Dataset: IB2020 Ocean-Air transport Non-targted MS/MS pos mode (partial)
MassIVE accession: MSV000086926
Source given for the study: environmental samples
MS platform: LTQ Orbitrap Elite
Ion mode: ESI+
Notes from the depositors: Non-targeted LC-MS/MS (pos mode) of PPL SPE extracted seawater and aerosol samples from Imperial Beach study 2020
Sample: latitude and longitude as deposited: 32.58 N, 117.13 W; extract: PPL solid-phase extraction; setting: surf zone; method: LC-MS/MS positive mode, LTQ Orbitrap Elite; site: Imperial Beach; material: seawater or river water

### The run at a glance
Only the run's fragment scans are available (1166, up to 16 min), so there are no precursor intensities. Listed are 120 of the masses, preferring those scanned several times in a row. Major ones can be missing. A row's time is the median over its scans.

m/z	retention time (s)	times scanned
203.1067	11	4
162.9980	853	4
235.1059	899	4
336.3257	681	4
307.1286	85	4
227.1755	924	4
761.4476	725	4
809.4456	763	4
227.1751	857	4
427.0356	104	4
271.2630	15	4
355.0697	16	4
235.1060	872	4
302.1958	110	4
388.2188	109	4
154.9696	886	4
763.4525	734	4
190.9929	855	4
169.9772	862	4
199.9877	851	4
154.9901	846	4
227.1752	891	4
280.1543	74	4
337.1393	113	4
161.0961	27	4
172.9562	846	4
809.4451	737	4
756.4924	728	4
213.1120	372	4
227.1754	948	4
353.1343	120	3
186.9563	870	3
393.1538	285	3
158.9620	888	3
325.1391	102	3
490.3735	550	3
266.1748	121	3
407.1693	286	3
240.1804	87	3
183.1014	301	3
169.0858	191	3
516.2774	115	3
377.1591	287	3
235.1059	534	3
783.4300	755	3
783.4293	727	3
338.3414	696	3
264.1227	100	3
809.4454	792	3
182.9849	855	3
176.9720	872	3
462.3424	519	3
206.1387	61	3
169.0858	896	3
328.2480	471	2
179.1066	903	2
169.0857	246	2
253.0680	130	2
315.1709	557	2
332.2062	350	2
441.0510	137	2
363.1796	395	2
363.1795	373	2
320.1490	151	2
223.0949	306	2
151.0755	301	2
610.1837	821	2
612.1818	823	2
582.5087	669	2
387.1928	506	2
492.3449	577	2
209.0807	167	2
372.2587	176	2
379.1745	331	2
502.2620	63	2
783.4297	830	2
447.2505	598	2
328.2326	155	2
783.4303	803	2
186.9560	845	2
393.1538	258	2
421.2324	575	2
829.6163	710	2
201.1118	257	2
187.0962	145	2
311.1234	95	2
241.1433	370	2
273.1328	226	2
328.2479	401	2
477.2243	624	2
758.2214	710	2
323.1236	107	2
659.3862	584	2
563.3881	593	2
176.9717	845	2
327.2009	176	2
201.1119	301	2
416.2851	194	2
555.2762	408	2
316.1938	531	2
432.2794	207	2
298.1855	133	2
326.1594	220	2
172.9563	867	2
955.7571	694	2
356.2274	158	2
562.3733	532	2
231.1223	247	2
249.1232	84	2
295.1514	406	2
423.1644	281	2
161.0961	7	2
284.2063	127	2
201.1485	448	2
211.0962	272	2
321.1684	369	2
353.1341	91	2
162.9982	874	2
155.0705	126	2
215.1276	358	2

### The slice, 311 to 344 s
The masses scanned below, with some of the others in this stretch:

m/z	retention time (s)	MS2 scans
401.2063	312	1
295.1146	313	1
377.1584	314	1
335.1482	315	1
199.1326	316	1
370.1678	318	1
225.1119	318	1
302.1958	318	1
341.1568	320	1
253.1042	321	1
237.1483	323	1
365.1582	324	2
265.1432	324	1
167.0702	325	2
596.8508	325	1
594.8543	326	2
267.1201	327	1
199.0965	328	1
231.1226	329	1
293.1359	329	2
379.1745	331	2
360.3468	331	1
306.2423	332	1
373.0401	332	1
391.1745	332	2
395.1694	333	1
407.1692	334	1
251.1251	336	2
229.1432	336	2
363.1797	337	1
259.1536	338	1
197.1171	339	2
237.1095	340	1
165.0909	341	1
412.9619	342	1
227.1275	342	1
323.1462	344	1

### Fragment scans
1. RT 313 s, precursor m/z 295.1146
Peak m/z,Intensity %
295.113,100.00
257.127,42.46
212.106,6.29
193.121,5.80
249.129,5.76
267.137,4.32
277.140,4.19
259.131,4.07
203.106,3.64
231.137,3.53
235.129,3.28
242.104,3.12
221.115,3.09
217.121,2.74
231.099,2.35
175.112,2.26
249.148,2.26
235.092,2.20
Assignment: Tentative composition C13H20NaO6+. This ion alone may not settle the call.

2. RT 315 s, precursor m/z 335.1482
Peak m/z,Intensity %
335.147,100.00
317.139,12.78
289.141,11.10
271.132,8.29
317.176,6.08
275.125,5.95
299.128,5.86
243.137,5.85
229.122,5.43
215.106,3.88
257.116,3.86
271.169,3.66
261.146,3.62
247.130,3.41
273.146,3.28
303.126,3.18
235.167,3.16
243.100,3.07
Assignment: Ion C18H23O6+, likely [M+H]+ of C18H22O6; structure open.

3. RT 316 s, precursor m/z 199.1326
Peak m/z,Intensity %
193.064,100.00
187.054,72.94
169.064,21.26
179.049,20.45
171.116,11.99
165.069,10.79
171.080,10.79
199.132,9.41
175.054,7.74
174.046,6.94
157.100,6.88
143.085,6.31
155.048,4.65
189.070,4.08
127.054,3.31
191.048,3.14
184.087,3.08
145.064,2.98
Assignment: Tentative composition C11H19O3+. This ion alone may not settle the call.

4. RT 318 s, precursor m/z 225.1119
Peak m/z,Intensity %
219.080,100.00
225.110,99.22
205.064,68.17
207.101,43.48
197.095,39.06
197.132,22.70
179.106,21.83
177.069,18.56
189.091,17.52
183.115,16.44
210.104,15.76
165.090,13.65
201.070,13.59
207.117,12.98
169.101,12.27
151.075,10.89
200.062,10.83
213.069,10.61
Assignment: Tentative composition C12H17O4+. The call may need more than this one scan.

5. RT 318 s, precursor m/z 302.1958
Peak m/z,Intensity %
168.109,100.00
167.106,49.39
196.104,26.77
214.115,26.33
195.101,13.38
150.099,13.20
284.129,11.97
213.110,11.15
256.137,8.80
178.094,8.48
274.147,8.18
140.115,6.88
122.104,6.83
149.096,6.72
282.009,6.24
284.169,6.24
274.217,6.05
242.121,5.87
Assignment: Tentative composition C15H28NO5+. This ion alone may not settle the call.

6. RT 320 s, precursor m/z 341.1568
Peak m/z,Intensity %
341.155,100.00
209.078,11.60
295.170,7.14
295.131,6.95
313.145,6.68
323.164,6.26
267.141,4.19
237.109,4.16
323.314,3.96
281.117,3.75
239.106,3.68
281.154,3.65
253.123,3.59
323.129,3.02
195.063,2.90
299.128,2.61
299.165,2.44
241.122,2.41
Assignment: Tentative composition C15H26NaO7+. This ion alone may not settle the call.

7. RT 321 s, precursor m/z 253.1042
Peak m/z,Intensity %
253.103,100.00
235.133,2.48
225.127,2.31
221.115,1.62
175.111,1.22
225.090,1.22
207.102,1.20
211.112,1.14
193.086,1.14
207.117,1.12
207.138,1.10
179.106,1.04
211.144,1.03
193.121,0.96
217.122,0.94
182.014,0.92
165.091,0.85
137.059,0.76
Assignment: Tentative composition C11H18NaO5+. The call may need more than this one scan.

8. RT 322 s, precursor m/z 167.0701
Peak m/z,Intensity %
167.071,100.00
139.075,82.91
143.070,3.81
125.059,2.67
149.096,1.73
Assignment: Tentative composition C9H11O3+. The call may need more than this one scan.
Peaks:
  139.075 = C8H11O2+ (CO lost)
  167.071 = C9H11O3+ precursor

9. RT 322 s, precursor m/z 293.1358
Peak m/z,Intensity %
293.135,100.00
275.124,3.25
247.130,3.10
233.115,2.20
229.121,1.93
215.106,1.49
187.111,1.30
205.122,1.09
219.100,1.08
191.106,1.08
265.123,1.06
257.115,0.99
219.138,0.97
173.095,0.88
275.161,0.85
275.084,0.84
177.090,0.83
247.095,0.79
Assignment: Ion formula C14H22NaO5+; adduct and structure open. This ion alone may not settle the call.
Peaks:
  173.095 = C12H13O+
  177.090 = C11H13O2+
  187.111 = C13H15O+
  191.106 = C12H15O2+
  205.122 = C13H17O2+
  215.106 = C14H15O2+
  219.100 = C13H15O3+
  247.130 = C13H20NaO3+ (CH2O2 lost)
  275.124 = C14H20NaO4+ (H2O lost)
  293.135 = C14H22NaO5+ precursor

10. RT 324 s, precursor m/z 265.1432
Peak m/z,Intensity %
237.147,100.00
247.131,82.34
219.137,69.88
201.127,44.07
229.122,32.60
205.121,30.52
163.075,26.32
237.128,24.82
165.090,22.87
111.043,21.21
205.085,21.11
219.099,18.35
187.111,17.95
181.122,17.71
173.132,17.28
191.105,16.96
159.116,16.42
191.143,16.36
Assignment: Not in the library, but it fragments like Terrecyclic Acid (C=C1C(=O)CC2C3CCC(C(=O)O)C12CC3(C)C) offset by +15.9949 = +O. Formula C15H20O4, [M+H]+. The link is tentative.
Peaks:
  159.116 = C12H15+ (C3H6O4 lost)
  163.075 = C10H11O2+ (C5H10O2 lost)
  165.090 = C10H13O2+ (C5H8O2 lost)
  187.111 = C13H15O+ (C2H6O3 lost)
  191.105 = C12H15O2+ (C3H6O2 lost)
  191.143 = C13H19O+ (C2H2O3 lost)
  201.127 = C14H17O+ (CH2O2 + H2O lost)
  205.121 = C13H17O2+ (C2H4O2 lost)
  219.137 = C14H19O2+ (CH2O2 lost)
  229.122 = C15H17O2+ (2 H2O lost)
  237.147 = C14H21O3+ (CO lost)
  247.131 = C15H19O3+ (H2O lost)

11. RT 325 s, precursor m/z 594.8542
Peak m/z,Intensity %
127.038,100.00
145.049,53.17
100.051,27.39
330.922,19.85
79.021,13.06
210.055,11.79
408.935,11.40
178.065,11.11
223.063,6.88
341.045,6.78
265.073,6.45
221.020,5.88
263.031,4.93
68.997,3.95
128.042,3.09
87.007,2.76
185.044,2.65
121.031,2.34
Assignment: Fragments with one fitting formula: 145.049 C6H9O4+, 127.038 C6H7O3+.

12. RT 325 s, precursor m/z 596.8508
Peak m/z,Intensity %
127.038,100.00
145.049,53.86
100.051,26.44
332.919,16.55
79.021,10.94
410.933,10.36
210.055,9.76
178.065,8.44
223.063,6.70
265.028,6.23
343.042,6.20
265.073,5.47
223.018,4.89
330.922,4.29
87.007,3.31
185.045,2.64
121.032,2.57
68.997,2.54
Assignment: Fragments with one fitting formula: 145.049 C6H9O4+, 127.038 C6H7O3+.

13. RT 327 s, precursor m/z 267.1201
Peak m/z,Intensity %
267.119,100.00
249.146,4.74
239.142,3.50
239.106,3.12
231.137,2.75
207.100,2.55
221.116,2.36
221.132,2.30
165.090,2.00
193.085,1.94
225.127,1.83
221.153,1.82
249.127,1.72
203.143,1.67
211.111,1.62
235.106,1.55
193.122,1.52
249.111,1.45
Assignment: Tentative composition C12H20NaO5+. This ion alone may not settle the call.

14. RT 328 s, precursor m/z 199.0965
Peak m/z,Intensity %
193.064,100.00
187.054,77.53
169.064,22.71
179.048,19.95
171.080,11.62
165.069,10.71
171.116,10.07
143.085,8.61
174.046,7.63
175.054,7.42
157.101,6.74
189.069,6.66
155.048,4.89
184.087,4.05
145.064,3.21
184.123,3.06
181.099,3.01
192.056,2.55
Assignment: Ion formula C10H15O4+; adduct and structure open. This scan alone may not settle the call.

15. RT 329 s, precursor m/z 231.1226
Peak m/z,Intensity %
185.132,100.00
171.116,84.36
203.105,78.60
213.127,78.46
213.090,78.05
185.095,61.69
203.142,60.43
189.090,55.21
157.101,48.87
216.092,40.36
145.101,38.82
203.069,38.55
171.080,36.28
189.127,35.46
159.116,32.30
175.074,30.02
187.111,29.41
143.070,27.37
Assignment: Ion formula C11H19O5+; adduct and structure open. This ion alone may not settle the call.

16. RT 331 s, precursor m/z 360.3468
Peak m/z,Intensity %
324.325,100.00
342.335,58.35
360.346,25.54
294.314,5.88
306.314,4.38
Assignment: Ion C21H46NO3+, likely [M+H]+ of C21H45NO3; structure open.
Peaks:
  294.314 = C20H40N+
  306.314 = C21H40N+ (3 H2O lost)
  324.325 = C21H42NO+ (2 H2O lost)
  342.335 = C21H44NO2+ (H2O lost)
  360.346 = C21H46NO3+ precursor

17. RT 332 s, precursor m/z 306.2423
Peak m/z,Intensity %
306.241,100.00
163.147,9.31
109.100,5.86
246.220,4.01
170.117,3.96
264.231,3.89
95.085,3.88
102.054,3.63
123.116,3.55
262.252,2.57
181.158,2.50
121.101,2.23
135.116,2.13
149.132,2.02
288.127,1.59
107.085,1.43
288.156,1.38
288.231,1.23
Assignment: Ion formula C19H32NO2+; adduct and structure open.
Peaks:
  95.085 = C7H11+
  102.054 = C4H8NO2+
  107.085 = C8H11+ (C11H21NO2 lost)
  109.100 = C8H13+ (C11H19NO2 lost)
  121.101 = C9H13+ (C10H19NO2 lost)
  123.116 = C9H15+ (C10H17NO2 lost)
  135.116 = C10H15+ (C9H17NO2 lost)
  149.132 = C11H17+ (C8H15NO2 lost)
  163.147 = C12H19+ (C7H13NO2 lost)
  170.117 = C9H16NO2+ (C10H16 lost)
  181.158 = C12H21O+ (C7H11NO lost)
  246.220 = C17H28N+ (C2H4O2 lost)
  262.252 = C18H32N+ (CO2 lost)
  264.231 = C17H30NO+ (C2H2O lost)
  288.231 = C19H30NO+ (H2O lost)
  306.241 = C19H32NO2+ precursor

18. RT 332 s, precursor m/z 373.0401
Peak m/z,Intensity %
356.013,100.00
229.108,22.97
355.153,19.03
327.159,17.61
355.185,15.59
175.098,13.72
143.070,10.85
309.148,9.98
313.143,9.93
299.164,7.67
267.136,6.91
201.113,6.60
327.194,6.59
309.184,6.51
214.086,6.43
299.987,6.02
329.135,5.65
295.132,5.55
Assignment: Neutral losses: NH3 to 356.013. Fragments with one fitting formula: 143.070 C7H11O3+. Ranked ion formulas (unconfirmed): C11H15N2NaO9P+ 0.38; C18H14ClN2O3S+ 0.11.

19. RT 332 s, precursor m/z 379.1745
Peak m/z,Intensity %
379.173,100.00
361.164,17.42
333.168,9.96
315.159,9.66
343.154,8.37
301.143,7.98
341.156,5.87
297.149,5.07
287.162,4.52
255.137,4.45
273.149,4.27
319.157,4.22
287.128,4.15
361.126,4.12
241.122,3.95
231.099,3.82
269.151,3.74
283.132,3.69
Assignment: Ion C20H27O7+, likely [M+H]+ of C20H26O7; structure open.

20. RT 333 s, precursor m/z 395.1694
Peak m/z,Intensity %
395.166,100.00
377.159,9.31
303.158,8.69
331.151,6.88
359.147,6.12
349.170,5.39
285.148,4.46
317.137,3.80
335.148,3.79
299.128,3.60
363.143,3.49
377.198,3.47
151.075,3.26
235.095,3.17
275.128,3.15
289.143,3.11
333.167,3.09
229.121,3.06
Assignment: Neutral losses: 2 H2O to 359.147, C2H4O2 to 335.148, CH2O2 + H2O to 331.151. Fragments with one fitting formula: 151.075 C9H11O2+.

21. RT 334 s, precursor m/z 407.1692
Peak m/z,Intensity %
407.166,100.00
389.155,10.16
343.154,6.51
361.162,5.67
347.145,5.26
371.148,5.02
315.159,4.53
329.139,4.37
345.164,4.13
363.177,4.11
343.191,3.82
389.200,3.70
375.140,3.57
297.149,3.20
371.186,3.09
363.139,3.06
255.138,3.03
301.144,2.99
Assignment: Ion formula C21H27O8+; adduct and structure open. This scan alone may not settle the call.

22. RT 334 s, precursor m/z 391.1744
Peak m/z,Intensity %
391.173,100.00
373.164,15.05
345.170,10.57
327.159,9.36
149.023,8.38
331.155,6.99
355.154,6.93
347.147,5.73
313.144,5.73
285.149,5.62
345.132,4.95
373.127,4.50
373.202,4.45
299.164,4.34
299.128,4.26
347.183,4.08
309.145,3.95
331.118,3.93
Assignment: Ion formula C21H27O7+; adduct and structure open. This scan alone may not settle the call.

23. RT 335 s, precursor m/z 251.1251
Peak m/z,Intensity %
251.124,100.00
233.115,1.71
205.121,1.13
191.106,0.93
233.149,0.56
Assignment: Ion C12H20NaO4+, likely [M+Na]+ of C12H20O4; structure open.

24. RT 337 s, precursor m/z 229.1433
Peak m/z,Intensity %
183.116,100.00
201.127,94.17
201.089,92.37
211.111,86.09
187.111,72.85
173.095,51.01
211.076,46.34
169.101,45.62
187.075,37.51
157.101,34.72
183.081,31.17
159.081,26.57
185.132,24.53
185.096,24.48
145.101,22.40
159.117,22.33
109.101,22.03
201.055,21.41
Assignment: Tentative composition C12H21O4+. This ion alone may not settle the call.

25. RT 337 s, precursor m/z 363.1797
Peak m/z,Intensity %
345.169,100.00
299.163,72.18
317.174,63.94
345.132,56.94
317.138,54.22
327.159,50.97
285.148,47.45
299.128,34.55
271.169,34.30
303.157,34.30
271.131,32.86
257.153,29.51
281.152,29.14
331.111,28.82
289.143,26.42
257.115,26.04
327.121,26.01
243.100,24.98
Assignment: Neutral losses: CH2O2 to 317.174, C2H4O2 to 303.157, CH2O2 + H2O to 299.163.

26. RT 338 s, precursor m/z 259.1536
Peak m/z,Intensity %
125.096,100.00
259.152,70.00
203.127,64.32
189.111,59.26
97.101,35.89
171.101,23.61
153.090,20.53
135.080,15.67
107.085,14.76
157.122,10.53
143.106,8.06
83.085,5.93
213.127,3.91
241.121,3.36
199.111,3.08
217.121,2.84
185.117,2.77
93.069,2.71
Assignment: Ion C13H23O5+, likely [M+H]+ of C13H22O5; structure open.
Peaks:
  83.085 = C6H11+ (C7H12O5 lost)
  97.101 = C7H13+ (C6H10O5 lost)
  107.085 = C8H11+ (C5H12O5 lost)
  125.096 = C8H13O+ (C5H10O4 lost)
  135.080 = C9H11O+
  143.106 = C8H15O2+ (C5H8O3 lost)
  153.090 = C9H13O2+ (C4H10O3 lost)
  157.122 = C9H17O2+ (C4H6O3 lost)
  171.101 = C9H15O3+ (C4H8O2 lost)
  189.111 = C9H17O4+ (C4H6O lost)
  203.127 = C10H19O4+ (C3H4O lost)
  259.152 = C13H23O5+ precursor

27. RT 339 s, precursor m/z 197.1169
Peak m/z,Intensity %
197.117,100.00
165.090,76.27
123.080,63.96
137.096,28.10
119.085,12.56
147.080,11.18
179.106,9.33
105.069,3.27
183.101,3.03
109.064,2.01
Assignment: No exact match. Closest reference: Methyl jasmonate, CCC=CCC1C(=O)CCC1CC(=O)OC ([M+H]+ 225.1485), shifted by -28.0313 (-C2H4). So [M+H]+ of C11H16O3. Treat the relationship as a lead only.
Peaks:
  105.069 = C8H9+ (C3H8O3 lost)
  109.064 = C7H9O+ (C4H8O2 lost)
  119.085 = C9H11+ (C2H6O3 lost)
  123.080 = C8H11O+ (C3H6O2 lost)
  137.096 = C9H13O+ (C2H4O2 lost)
  147.080 = C10H11O+
  165.090 = C10H13O2+ (CH4O lost)
  179.106 = C11H15O2+ (H2O lost)
  197.117 = C11H17O3+ precursor

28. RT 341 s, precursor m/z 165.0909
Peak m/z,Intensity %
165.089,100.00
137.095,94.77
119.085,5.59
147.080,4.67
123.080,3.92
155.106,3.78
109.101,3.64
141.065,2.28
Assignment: Ion formula C10H13O2+; adduct and structure open.
Peaks:
  119.085 = C9H11+ (CH2O2 lost)
  123.080 = C8H11O+ (C2H2O lost)
  137.095 = C9H13O+ (CO lost)
  147.080 = C10H11O+ (H2O lost)
  165.089 = C10H13O2+ precursor

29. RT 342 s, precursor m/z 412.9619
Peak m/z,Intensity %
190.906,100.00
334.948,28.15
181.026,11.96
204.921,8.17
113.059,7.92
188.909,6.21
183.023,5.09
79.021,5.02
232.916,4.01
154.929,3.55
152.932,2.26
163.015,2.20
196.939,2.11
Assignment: Reads as inorganic or metal-containing ion.

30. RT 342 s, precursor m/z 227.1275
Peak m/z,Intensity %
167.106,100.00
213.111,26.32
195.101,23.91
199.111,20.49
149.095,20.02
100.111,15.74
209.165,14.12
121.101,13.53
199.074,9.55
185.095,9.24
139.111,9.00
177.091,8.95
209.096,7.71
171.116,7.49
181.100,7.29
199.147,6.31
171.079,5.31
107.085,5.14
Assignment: Ion C12H19O4+, likely [M+H]+ of C12H18O4; structure open.
Peaks:
  107.085 = C8H11+ (C4H8O4 lost)
  121.101 = C9H13+ (C3H6O4 lost)
  139.111 = C9H15O+ (C3H4O3 lost)
  149.095 = C10H13O+ (C2H6O3 lost)
  167.106 = C10H15O2+ (C2H4O2 lost)
  177.091 = C11H13O2+
  195.101 = C11H15O3+ (CH4O lost)
  213.111 = C11H17O4+ (CH2 lost)

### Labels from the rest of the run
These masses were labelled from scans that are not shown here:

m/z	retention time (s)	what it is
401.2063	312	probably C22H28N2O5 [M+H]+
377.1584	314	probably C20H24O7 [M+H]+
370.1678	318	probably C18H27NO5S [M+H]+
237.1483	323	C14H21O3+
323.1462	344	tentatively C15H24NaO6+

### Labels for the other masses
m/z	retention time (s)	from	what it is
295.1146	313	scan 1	tentatively C13H20NaO6+
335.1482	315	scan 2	probably C18H22O6 [M+H]+
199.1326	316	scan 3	tentatively C11H19O3+
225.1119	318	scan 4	tentatively C12H17O4+
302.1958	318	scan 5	tentatively C15H28NO5+
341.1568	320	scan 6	tentatively C15H26NaO7+
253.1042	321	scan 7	tentatively C11H18NaO5+
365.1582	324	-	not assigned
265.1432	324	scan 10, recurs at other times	probably C15H20O4 [M+H]+ (perhaps background, or a peak's tail)
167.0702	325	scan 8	tentatively C9H11O3+
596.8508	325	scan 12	not assigned
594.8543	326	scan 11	not assigned
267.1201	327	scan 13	tentatively C12H20NaO5+
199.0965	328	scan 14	probably C10H15O4+
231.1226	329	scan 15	probably C11H19O5+
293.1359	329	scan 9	probably C14H22NaO5+
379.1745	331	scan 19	probably C20H26O7 [M+H]+
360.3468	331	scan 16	probably C21H45NO3 [M+H]+
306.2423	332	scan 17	C19H32NO2+
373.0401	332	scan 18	not assigned
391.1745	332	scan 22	probably C21H27O7+
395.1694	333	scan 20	not assigned
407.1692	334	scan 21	probably C21H27O8+
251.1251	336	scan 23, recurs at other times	probably C12H20O4 [M+Na]+ (perhaps background, or a peak's tail)
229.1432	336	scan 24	tentatively C12H21O4+
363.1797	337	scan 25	not assigned
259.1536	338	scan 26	probably C13H22O5 [M+H]+
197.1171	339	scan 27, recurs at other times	probably C11H16O3 [M+H]+ (perhaps background, or a peak's tail)
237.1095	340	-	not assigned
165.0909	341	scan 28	C10H13O2+
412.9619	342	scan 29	probably an inorganic or metal-containing ion
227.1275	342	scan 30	probably C12H18O4 [M+H]+